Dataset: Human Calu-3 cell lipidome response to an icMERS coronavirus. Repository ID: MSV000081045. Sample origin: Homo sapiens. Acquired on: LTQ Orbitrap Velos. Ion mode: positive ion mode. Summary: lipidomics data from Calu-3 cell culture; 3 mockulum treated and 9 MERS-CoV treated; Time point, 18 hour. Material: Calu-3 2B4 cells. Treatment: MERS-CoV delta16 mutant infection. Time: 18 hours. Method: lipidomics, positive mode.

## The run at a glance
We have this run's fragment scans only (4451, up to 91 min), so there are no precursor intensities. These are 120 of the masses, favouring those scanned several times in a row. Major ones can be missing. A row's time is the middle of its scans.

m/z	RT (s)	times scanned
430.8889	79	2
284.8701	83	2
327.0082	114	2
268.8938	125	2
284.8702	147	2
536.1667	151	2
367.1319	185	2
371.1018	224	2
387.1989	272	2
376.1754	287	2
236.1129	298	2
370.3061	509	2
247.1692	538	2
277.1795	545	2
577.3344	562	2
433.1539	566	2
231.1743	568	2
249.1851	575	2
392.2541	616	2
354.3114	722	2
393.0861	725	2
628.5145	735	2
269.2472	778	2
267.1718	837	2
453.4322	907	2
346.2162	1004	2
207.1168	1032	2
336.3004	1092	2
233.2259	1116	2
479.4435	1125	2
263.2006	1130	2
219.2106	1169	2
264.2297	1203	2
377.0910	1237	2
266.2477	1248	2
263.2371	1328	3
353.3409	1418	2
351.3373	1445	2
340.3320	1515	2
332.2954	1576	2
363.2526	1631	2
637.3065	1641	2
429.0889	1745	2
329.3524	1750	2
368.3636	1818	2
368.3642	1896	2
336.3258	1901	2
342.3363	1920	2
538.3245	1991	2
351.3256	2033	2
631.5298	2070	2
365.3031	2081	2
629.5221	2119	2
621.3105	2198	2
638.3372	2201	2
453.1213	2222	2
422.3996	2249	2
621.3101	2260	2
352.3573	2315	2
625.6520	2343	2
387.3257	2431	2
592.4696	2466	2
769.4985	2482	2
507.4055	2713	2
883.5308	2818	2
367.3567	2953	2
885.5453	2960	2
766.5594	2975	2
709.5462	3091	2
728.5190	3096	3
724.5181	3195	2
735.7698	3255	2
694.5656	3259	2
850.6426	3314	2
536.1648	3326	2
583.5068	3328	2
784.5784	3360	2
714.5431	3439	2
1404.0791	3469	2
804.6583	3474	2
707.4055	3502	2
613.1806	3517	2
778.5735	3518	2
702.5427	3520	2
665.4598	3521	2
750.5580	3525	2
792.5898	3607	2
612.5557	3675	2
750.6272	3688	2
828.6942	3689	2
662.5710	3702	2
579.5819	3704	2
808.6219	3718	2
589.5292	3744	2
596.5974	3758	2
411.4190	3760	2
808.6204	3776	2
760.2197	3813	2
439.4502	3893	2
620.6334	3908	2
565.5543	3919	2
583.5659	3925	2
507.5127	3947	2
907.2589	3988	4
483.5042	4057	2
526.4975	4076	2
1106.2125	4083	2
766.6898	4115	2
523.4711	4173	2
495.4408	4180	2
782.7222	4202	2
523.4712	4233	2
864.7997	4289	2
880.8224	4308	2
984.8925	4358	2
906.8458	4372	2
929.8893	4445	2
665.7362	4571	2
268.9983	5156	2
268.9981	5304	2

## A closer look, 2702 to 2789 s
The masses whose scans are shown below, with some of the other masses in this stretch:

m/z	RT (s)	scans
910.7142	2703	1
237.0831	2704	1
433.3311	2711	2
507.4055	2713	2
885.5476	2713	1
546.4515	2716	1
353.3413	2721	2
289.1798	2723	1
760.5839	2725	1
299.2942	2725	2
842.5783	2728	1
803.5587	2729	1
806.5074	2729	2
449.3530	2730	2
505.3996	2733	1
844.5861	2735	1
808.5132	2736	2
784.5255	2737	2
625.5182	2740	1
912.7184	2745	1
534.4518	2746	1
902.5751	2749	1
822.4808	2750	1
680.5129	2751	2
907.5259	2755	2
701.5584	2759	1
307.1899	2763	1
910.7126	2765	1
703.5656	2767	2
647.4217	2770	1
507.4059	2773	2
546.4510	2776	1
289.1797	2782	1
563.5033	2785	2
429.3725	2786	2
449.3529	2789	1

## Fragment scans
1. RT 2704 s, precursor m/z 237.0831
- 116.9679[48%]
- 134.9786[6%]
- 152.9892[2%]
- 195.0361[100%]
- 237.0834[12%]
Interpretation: Reads as inorganic or metal-containing ion.

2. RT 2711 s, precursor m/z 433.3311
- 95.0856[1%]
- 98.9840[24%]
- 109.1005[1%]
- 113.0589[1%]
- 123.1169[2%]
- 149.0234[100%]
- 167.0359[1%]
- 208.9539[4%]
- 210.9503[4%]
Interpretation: Best ion formula, uncertain: C27H45O4+.
Peak assignments:
149.0234 C8H5O3+
Structure candidates for C27H44O4 [M+H]+, most likely first:
0.16 2-O-decyl 1-O-nonyl benzene-1,2-dicarboxylate, CCCCCCCCCCOC(=O)c1ccccc1C(=O)OCCCCCCCCC
0.84 none of these

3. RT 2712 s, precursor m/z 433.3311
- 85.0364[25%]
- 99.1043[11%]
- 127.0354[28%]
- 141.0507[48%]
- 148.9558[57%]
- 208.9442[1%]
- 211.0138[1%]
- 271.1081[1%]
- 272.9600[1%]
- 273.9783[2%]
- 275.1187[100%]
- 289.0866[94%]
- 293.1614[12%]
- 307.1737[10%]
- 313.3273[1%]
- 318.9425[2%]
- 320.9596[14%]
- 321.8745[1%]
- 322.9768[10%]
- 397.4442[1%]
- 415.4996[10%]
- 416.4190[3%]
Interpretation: Best ion formula, uncertain: C27H45O4+. This scan alone may not settle the call. Some main peaks are unassigned, so the spectrum may be mixed.

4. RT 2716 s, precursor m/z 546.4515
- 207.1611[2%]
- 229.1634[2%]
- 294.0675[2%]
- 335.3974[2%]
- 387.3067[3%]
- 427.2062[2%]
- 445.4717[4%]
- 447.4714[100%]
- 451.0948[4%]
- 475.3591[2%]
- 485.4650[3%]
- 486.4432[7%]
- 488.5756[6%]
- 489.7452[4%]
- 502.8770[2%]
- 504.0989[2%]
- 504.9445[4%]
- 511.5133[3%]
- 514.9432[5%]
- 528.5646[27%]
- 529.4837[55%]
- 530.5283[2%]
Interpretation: Best ion formula, uncertain: C34H60NO4+. This scan alone may not settle the call. Some main peaks are unassigned, so the spectrum may be mixed.

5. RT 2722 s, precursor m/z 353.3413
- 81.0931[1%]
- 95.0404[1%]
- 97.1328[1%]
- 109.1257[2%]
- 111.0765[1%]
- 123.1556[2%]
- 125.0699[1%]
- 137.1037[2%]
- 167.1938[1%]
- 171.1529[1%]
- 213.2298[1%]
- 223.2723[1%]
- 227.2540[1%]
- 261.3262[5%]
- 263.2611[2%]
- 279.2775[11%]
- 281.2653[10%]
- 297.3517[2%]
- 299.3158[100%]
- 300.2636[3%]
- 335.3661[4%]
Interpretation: Best ion formula, uncertain: C23H45O2+. This scan alone may not settle the call. Some main peaks are unassigned, so the spectrum may be mixed.

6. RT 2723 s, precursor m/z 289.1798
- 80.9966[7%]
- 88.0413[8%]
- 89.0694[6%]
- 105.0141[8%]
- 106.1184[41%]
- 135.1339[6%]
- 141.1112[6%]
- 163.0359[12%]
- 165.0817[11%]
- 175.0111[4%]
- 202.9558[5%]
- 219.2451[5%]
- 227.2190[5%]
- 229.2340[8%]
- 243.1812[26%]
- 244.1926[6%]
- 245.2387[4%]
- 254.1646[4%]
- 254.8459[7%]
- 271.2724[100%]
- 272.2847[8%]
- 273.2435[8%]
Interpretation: Best ion formula, uncertain: C18H25O3+. This scan alone may not settle the call. Some main peaks are unassigned, so the spectrum may be mixed.

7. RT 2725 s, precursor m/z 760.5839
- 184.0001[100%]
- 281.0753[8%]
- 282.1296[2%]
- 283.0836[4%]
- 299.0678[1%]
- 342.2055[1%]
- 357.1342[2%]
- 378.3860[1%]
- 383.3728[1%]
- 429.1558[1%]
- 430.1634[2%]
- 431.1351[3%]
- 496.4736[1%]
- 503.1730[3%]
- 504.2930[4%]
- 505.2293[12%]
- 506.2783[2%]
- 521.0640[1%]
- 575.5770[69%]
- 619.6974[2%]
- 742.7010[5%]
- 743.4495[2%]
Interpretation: Likely the lipid PC 34:1 (C42H82NO8P, [M+H]+).
Peak assignments:
184.0001 C3H7NO6P+
575.5770 C39H75O2+

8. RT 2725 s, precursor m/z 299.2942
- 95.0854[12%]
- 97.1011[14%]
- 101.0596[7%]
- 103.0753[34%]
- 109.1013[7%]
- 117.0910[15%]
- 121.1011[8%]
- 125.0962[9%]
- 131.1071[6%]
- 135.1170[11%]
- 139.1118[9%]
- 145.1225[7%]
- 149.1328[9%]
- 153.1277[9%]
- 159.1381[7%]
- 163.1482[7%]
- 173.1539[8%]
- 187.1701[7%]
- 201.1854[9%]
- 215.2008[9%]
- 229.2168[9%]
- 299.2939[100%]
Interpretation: Ion formula C19H39O2+; adduct and structure open.
Peak assignments:
95.0854 C7H11+
97.1011 C7H13+
101.0596 C5H9O2+
103.0753 C5H11O2+
109.1013 C8H13+
117.0910 C6H13O2+
121.1011 C9H13+
125.0962 C8H13O+
131.1071 C7H15O2+
135.1170 C10H15+
139.1118 C9H15O+
145.1225 C8H17O2+
149.1328 C11H17+
153.1277 C10H17O+
159.1381 C9H19O2+
163.1482 C12H19+
173.1539 C10H21O2+
187.1701 C11H23O2+
201.1854 C12H25O2+
215.2008 C13H27O2+
229.2168 C14H29O2+
299.2939 C19H39O2+ precursor

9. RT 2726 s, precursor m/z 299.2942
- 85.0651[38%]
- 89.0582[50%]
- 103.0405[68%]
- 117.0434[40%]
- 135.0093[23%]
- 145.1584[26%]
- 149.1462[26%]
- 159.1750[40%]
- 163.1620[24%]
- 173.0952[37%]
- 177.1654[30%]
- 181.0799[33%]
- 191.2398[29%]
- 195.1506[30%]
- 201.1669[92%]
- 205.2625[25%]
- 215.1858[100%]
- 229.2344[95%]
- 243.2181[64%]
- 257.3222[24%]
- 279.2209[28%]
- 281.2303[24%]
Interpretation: Best ion formula, uncertain: C19H39O2+. Some main peaks are unassigned, so the spectrum may be mixed.

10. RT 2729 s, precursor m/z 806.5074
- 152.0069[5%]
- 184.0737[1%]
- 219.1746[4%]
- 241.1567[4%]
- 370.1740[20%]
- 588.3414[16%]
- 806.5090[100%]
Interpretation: [M+Na]+ of C48H69N3O6; a weak lead is CC(C)Cc1cc(Cn2c(=O)n(Cc3cc(CC(C)C)c(O)c(C(C)(C)C)c3)c(=O)n(Cc3cc(CC(C)C)c(O)c(C(C)(C)C)c3)c2=O)cc(C(C)(C)C)c1O or something close to it.
Peak assignments:
152.0069 C3H3N3NaO3+
219.1746 C15H23O+
241.1567 C15H22NaO+
370.1740 C18H25N3NaO4+
806.5090 C48H69N3NaO6+ precursor

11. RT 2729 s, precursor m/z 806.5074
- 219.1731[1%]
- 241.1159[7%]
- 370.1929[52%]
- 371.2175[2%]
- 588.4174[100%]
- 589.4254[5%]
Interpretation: Likely formula C48H69N3O6 ([M+Na]+, ion C48H69N3NaO6+). This scan alone may not settle the call.
Peak assignments:
241.1159 C9H18N2NaO4+

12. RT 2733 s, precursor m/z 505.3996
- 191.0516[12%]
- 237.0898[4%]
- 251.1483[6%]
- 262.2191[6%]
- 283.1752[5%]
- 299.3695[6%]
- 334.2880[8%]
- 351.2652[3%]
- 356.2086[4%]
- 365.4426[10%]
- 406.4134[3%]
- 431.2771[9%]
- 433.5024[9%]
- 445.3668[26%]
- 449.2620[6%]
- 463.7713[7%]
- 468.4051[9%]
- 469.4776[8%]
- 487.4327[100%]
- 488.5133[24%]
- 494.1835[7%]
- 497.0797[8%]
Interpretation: Best ion formula, uncertain: C30H53N2O4+. This scan alone may not settle the call.

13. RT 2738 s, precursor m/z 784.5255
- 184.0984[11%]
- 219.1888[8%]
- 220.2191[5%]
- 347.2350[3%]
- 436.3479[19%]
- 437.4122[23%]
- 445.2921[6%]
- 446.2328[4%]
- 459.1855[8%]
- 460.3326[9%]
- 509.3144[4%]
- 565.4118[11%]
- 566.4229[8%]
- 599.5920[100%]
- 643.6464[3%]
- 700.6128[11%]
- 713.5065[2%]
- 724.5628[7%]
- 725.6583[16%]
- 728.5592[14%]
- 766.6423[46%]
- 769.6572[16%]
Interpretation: Best ion formula, uncertain: C48H70N3O6+. This ion alone may not settle the call. Some main peaks are unassigned, so the spectrum may be mixed.

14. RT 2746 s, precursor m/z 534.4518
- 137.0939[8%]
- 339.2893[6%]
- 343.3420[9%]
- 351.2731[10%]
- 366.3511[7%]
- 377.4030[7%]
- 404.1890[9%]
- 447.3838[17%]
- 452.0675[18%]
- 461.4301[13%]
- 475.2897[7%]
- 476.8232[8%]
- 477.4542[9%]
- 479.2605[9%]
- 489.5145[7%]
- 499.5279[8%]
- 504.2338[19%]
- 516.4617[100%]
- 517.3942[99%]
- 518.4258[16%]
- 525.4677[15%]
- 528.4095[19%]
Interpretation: Best ion formula, uncertain: C33H60NO4+. This scan alone may not settle the call. Some main peaks are unassigned, so the spectrum may be mixed.

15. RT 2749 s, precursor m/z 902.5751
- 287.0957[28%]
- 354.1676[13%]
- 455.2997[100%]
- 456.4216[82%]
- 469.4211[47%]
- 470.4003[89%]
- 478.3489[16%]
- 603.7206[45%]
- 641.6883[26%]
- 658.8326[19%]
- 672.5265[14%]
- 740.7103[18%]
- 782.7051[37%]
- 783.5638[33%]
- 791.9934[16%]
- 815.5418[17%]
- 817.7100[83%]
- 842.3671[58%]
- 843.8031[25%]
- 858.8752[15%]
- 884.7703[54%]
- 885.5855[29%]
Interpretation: Best ion formula, uncertain: C47H85NO13P+.

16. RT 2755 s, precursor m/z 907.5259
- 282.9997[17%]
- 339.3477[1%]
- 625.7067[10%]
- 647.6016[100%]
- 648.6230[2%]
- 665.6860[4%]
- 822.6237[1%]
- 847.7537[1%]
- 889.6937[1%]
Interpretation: Ion formula C47H81NaO13P+; adduct and structure open. This scan alone may not settle the call.

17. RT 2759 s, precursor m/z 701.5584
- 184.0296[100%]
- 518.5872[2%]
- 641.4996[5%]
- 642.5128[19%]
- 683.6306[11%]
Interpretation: Best ion formula, uncertain: C39H78N2O6P+.

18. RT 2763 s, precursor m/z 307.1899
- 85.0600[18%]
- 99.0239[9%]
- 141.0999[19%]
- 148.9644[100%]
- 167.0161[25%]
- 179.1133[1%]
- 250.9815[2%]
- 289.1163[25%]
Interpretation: Best ion formula, uncertain: C18H27O4+. This scan alone may not settle the call. Some main peaks are unassigned, so the spectrum may be mixed.

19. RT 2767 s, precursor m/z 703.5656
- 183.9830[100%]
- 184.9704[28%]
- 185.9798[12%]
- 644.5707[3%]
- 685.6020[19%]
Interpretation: Best ion formula, uncertain: C39H78N2O6P+. What was isolated is the M+2 isotope of that ion.

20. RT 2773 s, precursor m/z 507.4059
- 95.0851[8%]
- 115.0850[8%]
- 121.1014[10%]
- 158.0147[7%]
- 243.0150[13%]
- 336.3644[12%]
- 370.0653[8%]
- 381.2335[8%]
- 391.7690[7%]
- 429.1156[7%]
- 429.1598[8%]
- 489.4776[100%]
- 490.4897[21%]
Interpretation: Fragments with one fitting formula: 121.1014 C9H13+, 95.0851 C7H11+.

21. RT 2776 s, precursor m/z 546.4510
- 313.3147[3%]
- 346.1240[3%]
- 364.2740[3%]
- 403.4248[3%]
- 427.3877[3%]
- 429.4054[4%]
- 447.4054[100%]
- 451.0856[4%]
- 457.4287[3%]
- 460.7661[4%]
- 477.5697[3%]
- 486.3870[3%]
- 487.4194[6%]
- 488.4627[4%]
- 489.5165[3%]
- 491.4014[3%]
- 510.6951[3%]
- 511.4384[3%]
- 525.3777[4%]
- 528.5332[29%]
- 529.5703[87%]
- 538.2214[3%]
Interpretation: Best ion formula, uncertain: C34H60NO4+. This scan alone may not settle the call.

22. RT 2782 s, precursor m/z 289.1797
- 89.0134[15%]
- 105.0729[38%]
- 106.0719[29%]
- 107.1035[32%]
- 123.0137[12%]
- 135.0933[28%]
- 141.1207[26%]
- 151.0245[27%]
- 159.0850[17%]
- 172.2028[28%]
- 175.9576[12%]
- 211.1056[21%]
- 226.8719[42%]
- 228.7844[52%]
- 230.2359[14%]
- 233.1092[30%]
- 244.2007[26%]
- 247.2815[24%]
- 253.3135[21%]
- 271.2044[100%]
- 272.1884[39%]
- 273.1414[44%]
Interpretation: Ion formula C18H25O3+; adduct and structure open. This scan alone may not settle the call. Some main peaks are unassigned, so the spectrum may be mixed.

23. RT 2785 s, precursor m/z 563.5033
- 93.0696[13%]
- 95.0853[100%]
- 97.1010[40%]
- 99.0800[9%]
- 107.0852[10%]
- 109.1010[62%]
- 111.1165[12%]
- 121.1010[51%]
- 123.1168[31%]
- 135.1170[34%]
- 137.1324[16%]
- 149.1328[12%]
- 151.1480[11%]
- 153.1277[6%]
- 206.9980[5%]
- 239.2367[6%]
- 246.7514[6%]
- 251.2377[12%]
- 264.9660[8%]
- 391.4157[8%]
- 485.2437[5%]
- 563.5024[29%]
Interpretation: Best ion formula, uncertain: C36H67O4+.
Peak assignments:
93.0696 C7H9+
95.0853 C7H11+
97.1010 C7H13+
99.0800 C6H11O+
107.0852 C8H11+
109.1010 C8H13+
111.1165 C8H15+
121.1010 C9H13+
123.1168 C9H15+
135.1170 C10H15+
137.1324 C10H17+
149.1328 C11H17+
151.1480 C11H19+
153.1277 C10H17O+
239.2367 C16H31O+
251.2377 C17H31O+
563.5024 C36H67O4+ precursor

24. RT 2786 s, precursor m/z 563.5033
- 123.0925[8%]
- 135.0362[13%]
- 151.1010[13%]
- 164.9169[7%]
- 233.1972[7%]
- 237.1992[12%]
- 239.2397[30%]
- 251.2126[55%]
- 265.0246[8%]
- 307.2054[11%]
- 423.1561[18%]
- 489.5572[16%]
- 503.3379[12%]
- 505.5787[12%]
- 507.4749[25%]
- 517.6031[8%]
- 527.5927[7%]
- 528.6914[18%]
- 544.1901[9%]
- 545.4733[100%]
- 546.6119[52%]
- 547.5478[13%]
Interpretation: Ion formula C36H67O4+; adduct and structure open. This scan alone may not settle the call.

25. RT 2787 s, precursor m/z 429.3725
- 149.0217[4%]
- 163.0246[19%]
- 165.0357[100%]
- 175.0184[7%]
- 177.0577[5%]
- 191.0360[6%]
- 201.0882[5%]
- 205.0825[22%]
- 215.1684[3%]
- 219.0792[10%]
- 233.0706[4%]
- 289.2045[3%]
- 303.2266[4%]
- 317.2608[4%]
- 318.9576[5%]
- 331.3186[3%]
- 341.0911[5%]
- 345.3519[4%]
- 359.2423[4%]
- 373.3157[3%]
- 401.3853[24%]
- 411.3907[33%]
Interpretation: Ion formula C29H49O2+; adduct and structure open. This scan alone may not settle the call.

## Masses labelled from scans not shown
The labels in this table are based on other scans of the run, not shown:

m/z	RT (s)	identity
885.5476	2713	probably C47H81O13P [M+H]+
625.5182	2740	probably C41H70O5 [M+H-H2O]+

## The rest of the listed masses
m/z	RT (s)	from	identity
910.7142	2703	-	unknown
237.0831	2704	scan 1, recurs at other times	probably an inorganic or metal-containing ion (perhaps background, or a peak's tail)
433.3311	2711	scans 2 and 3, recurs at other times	tentatively C27H45O4+ (perhaps background, or a peak's tail)
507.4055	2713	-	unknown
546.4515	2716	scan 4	tentatively C34H60NO4+ (the spectrum may be mixed)
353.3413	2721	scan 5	tentatively C23H45O2+ (the spectrum may be mixed)
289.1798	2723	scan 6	tentatively C18H25O3+ (the spectrum may be mixed)
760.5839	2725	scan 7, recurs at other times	likely PC 34:1, C42H82NO8P [M+H]+ (perhaps background, or a peak's tail)
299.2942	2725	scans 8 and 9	C19H39O2+
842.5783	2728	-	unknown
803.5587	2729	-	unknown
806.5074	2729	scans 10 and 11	tentatively CC(C)Cc1cc(Cn2c(=O)n(Cc3cc(CC(C)C)c(O)c(C(C)(C)C)c3)c(=O)n(Cc3cc(CC(C)C)c(O)c(C(C)(C)C)c3)c2=O)cc(C(C)(C)C)c1O or an isomer, C48H69N3O6 [M+Na]+, usually a lab contaminant
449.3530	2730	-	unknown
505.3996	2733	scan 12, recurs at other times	tentatively C30H53N2O4+ (perhaps background, or a peak's tail)
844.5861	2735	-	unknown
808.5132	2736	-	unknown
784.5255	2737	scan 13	tentatively C48H70N3O6+ (the spectrum may be mixed)
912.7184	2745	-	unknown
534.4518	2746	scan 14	tentatively C33H60NO4+ (the spectrum may be mixed)
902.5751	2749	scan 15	tentatively C47H85NO13P+
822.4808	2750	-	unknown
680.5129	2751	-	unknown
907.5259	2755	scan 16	probably C47H81NaO13P+
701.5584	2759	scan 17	tentatively C39H78N2O6P+
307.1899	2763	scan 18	tentatively C18H27O4+ (the spectrum may be mixed)
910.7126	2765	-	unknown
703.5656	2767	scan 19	perhaps an isotope peak of C39H78N2O6P+
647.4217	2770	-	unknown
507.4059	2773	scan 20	unknown
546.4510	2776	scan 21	tentatively C34H60NO4+
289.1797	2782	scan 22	probably C18H25O3+ (the spectrum may be mixed)
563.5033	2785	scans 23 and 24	tentatively C36H67O4+
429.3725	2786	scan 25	probably C29H49O2+
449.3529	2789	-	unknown